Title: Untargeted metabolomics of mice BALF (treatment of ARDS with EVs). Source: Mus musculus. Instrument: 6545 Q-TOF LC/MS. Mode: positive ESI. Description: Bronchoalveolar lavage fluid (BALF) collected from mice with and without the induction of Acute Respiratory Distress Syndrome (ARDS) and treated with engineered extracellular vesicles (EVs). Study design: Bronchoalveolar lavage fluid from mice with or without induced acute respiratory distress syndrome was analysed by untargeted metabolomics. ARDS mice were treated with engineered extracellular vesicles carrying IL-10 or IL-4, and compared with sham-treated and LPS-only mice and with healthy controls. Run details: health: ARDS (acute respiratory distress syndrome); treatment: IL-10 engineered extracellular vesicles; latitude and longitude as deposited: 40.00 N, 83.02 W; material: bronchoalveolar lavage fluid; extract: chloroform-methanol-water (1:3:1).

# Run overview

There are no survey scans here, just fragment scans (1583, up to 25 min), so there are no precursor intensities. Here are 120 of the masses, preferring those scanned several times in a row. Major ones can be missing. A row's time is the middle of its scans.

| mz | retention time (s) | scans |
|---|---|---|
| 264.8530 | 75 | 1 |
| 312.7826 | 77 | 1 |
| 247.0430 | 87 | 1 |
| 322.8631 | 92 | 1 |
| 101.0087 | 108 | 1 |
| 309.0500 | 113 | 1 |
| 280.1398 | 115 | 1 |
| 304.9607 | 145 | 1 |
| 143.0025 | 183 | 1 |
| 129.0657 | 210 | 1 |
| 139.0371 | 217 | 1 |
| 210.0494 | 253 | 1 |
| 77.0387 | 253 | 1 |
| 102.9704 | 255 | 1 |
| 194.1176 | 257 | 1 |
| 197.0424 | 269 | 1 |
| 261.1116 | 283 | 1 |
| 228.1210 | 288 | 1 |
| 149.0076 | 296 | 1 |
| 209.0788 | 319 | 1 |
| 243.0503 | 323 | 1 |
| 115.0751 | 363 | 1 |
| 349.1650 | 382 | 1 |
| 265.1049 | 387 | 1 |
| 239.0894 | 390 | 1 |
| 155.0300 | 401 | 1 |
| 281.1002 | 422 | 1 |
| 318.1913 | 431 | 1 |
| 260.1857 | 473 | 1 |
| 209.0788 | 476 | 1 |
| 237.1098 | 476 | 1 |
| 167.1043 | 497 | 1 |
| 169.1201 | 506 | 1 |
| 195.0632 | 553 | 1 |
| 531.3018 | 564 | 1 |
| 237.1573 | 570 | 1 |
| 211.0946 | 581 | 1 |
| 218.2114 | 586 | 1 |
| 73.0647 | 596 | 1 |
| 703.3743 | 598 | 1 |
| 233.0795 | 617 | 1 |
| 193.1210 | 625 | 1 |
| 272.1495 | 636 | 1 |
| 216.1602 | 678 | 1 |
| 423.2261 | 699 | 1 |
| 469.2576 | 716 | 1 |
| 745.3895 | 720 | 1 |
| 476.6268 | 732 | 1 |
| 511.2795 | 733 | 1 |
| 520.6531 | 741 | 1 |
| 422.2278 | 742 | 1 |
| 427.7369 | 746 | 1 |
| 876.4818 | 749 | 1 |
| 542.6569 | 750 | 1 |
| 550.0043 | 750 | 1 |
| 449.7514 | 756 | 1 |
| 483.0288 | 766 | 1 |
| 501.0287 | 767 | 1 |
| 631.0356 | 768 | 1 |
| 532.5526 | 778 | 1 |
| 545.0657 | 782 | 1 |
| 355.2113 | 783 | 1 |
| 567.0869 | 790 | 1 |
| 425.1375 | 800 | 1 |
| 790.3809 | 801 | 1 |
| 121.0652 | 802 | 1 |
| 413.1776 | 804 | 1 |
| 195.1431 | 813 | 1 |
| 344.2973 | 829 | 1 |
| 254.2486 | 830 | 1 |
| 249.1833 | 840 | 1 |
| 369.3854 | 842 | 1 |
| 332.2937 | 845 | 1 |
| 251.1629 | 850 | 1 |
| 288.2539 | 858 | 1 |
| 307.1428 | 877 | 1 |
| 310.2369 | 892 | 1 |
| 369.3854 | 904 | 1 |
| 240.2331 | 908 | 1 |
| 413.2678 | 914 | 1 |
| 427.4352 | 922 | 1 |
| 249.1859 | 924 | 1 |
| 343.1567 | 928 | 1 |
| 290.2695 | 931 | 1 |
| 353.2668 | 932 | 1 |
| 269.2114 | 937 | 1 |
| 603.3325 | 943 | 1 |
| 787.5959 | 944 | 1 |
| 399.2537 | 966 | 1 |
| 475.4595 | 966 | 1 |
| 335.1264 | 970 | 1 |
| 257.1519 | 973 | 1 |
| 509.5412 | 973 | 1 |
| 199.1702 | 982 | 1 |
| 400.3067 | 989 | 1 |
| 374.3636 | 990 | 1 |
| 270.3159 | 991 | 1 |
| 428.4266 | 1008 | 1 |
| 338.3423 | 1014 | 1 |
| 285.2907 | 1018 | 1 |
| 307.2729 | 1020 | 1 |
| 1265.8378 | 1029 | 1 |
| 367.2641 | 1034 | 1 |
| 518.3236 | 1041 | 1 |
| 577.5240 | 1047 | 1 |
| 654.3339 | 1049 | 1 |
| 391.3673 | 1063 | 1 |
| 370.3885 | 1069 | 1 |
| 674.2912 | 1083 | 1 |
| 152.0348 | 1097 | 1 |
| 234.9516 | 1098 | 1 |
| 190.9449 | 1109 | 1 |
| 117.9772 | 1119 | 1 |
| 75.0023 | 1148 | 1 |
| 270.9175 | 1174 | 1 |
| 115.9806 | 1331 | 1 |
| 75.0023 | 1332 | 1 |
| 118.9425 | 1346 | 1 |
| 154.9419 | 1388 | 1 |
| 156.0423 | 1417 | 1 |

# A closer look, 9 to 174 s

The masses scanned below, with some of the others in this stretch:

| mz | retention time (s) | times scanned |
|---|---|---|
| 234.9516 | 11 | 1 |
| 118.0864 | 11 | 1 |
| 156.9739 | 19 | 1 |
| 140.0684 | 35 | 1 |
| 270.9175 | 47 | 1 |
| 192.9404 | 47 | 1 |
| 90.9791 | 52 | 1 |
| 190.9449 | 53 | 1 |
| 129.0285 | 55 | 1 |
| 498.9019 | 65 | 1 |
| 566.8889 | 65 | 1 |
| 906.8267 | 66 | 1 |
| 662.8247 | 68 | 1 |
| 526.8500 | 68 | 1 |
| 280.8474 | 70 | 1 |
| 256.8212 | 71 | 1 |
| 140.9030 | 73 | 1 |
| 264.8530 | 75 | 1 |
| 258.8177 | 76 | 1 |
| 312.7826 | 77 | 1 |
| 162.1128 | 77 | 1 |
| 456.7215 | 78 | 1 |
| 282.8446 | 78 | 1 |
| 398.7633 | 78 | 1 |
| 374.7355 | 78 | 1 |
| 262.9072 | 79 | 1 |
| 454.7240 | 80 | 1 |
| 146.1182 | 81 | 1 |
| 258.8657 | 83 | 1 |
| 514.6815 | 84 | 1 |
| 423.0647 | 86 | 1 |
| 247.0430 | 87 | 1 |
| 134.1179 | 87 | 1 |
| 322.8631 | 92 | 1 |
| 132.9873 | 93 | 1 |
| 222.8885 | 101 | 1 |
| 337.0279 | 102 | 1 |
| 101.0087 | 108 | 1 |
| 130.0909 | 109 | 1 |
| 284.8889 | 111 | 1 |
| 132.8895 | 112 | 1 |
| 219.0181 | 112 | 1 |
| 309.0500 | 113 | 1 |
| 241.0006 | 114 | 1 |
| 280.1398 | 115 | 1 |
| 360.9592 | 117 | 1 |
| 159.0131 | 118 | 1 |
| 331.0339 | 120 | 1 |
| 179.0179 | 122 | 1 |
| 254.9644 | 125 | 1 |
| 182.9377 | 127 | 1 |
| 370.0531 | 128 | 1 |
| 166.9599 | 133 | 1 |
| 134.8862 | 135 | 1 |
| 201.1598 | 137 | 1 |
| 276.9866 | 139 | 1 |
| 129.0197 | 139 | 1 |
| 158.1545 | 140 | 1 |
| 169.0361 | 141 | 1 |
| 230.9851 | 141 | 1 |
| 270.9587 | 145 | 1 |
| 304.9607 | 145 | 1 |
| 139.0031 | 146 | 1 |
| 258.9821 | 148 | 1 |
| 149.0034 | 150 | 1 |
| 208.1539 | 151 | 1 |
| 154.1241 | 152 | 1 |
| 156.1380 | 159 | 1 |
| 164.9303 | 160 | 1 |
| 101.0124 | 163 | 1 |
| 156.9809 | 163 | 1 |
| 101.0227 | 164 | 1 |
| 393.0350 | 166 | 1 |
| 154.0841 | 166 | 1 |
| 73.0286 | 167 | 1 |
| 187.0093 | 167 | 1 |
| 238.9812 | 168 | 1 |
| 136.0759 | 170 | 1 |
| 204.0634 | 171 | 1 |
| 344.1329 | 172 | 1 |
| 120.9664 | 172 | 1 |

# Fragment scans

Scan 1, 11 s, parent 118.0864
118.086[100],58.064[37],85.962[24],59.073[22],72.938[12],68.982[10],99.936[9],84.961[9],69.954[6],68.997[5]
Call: Ion formula C5H12NO2+; adduct and structure open.

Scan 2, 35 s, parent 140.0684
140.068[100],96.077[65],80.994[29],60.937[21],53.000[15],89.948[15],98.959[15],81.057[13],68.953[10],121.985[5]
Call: Ion formula probably C5H11NNaO2+.
Assigned peaks:
  140.068 = precursor
  96.077 = C4H11NNa+ loss of CO2
  80.994 = C2H2NaO2+ loss of C3H9N
  53.000 = CH2NaO+ loss of C4H9NO

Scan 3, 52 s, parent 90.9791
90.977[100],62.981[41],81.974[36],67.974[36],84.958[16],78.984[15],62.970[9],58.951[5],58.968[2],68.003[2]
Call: Likely inorganic or metal-containing ion.

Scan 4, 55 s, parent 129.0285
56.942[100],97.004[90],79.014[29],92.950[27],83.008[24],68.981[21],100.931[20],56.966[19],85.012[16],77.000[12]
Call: Likely inorganic or metal-containing ion. A better scan would help confirm this.

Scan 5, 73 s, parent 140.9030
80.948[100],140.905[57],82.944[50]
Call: Ion formula CHCl3Na+; adduct and structure open.

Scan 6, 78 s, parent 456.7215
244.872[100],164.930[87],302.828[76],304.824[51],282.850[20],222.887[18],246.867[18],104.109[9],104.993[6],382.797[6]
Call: Likely inorganic or metal-containing ion.

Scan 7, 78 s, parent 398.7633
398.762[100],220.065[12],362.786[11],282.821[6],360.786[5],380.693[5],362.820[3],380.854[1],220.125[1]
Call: Likely inorganic or metal-containing ion. A better scan would help confirm this.

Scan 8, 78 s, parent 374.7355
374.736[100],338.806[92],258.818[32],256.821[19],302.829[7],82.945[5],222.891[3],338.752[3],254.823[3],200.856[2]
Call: Likely inorganic or metal-containing ion.

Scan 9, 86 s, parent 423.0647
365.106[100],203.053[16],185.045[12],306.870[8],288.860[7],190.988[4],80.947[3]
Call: Likely metal adduct ion.

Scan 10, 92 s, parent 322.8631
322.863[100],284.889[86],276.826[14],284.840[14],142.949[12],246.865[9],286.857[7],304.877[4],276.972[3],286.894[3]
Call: Likely inorganic or metal-containing ion.

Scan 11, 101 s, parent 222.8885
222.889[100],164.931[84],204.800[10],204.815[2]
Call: Likely inorganic or metal-containing ion. A better scan would help confirm this.

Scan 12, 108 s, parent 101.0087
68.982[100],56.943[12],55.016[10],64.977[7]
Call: Likely inorganic or metal-containing ion.

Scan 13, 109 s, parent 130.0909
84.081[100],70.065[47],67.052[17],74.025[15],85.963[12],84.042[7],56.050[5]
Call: No confident match or formula.

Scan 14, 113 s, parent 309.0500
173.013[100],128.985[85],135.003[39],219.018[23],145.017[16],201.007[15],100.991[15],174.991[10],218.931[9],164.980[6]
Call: Precursor loses C6H12O6 to 128.985. Ranked ion formulas (unconfirmed): C9H14N2O8P+, score 0.16.

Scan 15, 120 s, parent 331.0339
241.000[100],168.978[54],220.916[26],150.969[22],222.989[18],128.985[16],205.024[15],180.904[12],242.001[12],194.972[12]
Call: Precursor loses C6H12O6 to 150.969.

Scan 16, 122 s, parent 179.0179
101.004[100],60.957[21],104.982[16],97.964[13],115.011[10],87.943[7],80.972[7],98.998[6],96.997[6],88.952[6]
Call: Likely Dimethyl sulfoxide, C[S+](C)[O-] (C2H6OS, [2M+Na]+). Another ion of the same compound would help confirm this.
Assigned peaks:
  104.982 = C3H5S2+
  101.004 = C2H6NaOS+ loss of C2H6OS

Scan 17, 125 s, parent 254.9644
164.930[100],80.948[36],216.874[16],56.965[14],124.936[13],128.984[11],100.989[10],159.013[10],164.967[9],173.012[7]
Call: Likely inorganic or metal-containing ion.

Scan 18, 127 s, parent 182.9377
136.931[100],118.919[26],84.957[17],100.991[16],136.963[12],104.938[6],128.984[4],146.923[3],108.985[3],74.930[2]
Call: Ion formula C5H2ClNaO2P+; adduct and structure open. A better scan would help confirm this.

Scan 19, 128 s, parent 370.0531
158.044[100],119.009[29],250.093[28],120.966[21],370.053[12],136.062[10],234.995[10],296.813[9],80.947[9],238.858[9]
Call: Tentatively adenosine 5'-monophosphate, Nc1ncnc2c1ncn2C1OC(COP(=O)(O)O)C(O)C1O (C10H14N5O7P, [M+Na]+).
Ranked candidates for C10H14N5O7P [M+Na]+:
  adenosine 5'-monophosphate, Nc1ncnc2c1ncn2C1OC(COP(=O)(O)O)C(O)C1O: 0.66
  3'-AMP, Nc1ncnc2c1ncn2C1OC(CO)C(OP(=O)(O)O)C1O: 0.03
  something else: 0.31
Assigned peaks:
  370.053 = precursor
  250.093 = C8H13N5NaO3+
  119.009 = C2H3N2O4+

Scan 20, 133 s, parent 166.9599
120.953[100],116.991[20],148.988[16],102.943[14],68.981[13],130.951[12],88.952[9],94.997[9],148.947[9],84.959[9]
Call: Likely inorganic or metal-containing ion.

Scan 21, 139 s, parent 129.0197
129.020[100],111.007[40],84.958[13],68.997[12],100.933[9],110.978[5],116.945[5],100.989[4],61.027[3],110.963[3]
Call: C5H5O4+; most likely C5H4O4 as [M+H]+. No structure assigned.
Ranked candidates for C5H4O4 [M+H]+:
  O=c1cc(O)occ1O (in silico): 0.15
  4,6-dihydroxypyran-2-one, O=c1cc(O)cc(O)o1: 0.07
  something else: 0.78
Assigned peaks:
  129.020 = precursor
  111.007 = C5H3O3+ loss of H2O
  68.997 = C3HO2+ loss of C2H4O2

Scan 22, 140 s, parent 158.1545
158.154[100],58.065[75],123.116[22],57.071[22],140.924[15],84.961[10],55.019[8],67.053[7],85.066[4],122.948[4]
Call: Tentatively 2,2,6,6-Tetramethyl-4-piperidinol, CC1(C)CC(O)CC(C)(C)N1 (C9H19NO, [M+H]+).
Ranked candidates for C9H19NO [M+H]+:
  2,2,6,6-Tetramethyl-4-piperidinol, CC1(C)CC(O)CC(C)(C)N1: 0.59
  2,2,5,6-tetramethylpiperidin-4-ol, CC1NC(C)(C)CC(O)C1C: 0.03
  something else: 0.38
Assigned peaks:
  158.154 = precursor
  85.066 = C5H9O+ loss of C4H11N
  67.053 = C5H7+
  58.065 = C3H8N+
  57.071 = C4H9+
  55.019 = C3H3O+

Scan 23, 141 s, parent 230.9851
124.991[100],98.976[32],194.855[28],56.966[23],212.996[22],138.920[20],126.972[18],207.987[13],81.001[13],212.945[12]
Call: Likely inorganic or metal-containing ion. A better scan would help confirm this.

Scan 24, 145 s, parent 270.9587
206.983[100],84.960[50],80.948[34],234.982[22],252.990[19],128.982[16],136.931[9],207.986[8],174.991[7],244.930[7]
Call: Likely inorganic or metal-containing ion.

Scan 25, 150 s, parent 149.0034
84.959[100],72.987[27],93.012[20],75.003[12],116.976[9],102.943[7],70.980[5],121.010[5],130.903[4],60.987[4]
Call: Likely inorganic or metal-containing ion.

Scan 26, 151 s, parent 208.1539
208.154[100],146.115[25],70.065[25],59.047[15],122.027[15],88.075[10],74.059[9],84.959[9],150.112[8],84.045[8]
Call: Ion formula probably C9H22NO4+. A better scan would help confirm this.

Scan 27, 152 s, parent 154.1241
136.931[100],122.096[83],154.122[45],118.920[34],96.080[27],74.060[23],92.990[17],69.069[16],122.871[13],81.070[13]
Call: Ion formula probably C9H16NO+.

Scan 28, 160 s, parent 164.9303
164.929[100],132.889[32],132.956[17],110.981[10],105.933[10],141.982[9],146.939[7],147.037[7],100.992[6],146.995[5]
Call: Likely inorganic or metal-containing ion. A better scan would help confirm this.

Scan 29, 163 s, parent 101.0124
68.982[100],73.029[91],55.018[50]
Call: Unknown.

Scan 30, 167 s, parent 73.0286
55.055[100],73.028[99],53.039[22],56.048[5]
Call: C3H5O2+; most likely C3H4O2 as [M+H]+. No structure assigned. Some main peaks are unassigned, so the spectrum may be mixed.

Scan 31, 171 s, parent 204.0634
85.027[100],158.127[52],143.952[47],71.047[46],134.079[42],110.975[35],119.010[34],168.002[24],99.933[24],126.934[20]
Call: Ion formula C9H11NNaO3+; adduct and structure open. Another ion of the same compound would help confirm this. Some main peaks are unassigned, so the spectrum may be mixed.

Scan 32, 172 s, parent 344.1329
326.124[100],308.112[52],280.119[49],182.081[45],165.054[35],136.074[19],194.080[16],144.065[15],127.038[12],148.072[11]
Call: [M+H]+ of C15H21NO8; probably N-Fructosyl tyrosine, O=C(O)C(Cc1ccc(O)cc1)NCC1(O)OC(CO)C(O)C1O or a near isomer.
Ranked candidates for C15H21NO8 [M+H]+:
  N-Fructosyl tyrosine, O=C(O)C(Cc1ccc(O)cc1)NCC1(O)OC(CO)C(O)C1O: 0.26
  N-(1-deoxy-fructopyranos-1-yl)-tyrosine betaine, O=C(O)C(Cc1ccc(O)cc1)NCC1(O)OCC(O)C(O)C1O: 0.15
  O=C(O)C(Cc1ccc(O)cc1)NCC(=O)C(O)C(O)C(O)CO: 0.03
  something else: 0.56
Assigned peaks:
  326.124 = C15H20NO7+ loss of H2O
  308.112 = C15H18NO6+ loss of 2 H2O
  280.119 = C14H18NO5+ loss of CH2O2 + H2O
  182.081 = C9H12NO3+
  165.054 = C9H9O3+
  144.065 = C6H10NO3+

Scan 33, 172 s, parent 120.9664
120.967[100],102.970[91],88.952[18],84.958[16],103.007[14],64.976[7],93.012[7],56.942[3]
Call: Likely inorganic or metal-containing ion.

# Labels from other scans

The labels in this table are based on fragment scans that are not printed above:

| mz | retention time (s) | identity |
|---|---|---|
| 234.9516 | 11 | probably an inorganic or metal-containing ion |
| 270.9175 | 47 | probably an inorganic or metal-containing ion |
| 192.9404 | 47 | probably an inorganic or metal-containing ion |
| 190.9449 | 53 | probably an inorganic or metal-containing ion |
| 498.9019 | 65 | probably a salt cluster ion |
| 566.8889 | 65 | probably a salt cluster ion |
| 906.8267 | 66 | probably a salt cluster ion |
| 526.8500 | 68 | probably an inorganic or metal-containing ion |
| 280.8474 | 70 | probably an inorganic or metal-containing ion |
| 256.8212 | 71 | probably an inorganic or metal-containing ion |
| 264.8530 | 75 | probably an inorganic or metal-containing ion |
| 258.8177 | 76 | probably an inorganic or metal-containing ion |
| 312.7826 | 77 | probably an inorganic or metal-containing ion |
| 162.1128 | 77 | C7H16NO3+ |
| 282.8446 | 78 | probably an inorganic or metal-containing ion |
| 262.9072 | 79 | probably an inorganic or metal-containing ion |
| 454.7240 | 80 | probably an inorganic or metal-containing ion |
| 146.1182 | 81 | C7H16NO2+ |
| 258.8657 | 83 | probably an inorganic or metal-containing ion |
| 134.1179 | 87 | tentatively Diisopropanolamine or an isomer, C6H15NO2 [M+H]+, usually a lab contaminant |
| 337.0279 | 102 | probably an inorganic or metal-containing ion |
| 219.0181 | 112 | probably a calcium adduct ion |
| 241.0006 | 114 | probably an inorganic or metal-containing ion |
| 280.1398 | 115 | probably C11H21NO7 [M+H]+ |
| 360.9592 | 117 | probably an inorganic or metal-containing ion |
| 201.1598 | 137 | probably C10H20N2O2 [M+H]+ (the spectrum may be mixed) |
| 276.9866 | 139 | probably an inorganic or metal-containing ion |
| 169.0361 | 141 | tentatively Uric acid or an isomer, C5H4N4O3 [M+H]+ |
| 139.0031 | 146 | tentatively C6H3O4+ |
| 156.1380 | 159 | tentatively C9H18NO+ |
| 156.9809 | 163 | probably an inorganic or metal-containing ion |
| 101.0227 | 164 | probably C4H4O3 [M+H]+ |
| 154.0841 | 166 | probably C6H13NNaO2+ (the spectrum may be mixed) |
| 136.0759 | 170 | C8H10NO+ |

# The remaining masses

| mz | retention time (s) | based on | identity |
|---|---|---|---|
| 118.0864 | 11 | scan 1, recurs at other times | probably C5H12NO2+ (perhaps background, or a peak's tail) |
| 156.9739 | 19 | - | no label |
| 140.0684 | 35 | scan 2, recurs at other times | tentatively C5H11NNaO2+ (perhaps background, or a peak's tail) |
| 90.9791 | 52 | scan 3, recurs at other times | probably an inorganic or metal-containing ion (perhaps background, or a peak's tail) |
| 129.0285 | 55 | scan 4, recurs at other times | probably an inorganic or metal-containing ion (perhaps background, or a peak's tail) |
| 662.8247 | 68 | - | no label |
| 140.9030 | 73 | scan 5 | probably CHCl3Na+ |
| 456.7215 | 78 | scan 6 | probably an inorganic or metal-containing ion |
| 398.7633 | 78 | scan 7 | probably an inorganic or metal-containing ion |
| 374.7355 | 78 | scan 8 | probably an inorganic or metal-containing ion |
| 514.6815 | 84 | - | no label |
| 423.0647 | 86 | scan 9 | probably a metal adduct ion |
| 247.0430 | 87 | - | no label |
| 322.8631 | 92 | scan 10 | probably an inorganic or metal-containing ion |
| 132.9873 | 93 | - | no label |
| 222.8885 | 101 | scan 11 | probably an inorganic or metal-containing ion |
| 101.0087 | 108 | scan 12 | probably an inorganic or metal-containing ion |
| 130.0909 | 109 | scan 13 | no label |
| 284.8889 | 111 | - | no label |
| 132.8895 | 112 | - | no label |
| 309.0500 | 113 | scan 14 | no label |
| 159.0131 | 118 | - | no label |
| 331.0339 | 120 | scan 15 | no label |
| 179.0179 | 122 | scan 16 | likely Dimethyl sulfoxide, C2H6OS [2M+Na]+, usually a lab contaminant |
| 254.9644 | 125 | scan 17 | probably an inorganic or metal-containing ion |
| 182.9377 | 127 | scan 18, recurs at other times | probably C5H2ClNaO2P+ (perhaps background, or a peak's tail) |
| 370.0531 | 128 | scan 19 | tentatively adenosine 5'-monophosphate, C10H14N5O7P [M+Na]+ |
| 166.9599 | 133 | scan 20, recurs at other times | probably an inorganic or metal-containing ion (perhaps background, or a peak's tail) |
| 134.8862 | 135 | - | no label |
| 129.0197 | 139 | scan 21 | probably C5H4O4 [M+H]+ |
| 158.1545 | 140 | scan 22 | tentatively 2,2,6,6-Tetramethyl-4-piperidinol, C9H19NO [M+H]+, usually a lab contaminant |
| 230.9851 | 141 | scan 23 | probably an inorganic or metal-containing ion |
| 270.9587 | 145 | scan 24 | probably an inorganic or metal-containing ion |
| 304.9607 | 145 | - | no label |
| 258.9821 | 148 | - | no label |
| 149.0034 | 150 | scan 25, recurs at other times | probably an inorganic or metal-containing ion (perhaps background, or a peak's tail) |
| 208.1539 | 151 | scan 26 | tentatively C9H22NO4+ |
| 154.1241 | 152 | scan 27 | tentatively C9H16NO+ |
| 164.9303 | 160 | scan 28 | probably an inorganic or metal-containing ion |
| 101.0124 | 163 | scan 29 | no label |
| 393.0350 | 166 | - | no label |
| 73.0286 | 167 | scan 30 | probably C3H4O2 [M+H]+ (the spectrum may be mixed) |
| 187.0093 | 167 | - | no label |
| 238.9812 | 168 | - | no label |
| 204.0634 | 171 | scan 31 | probably C9H11NNaO3+ (the spectrum may be mixed) |
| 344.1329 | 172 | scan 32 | likely N-Fructosyl tyrosine or an isomer, C15H21NO8 [M+H]+ |
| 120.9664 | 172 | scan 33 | probably an inorganic or metal-containing ion |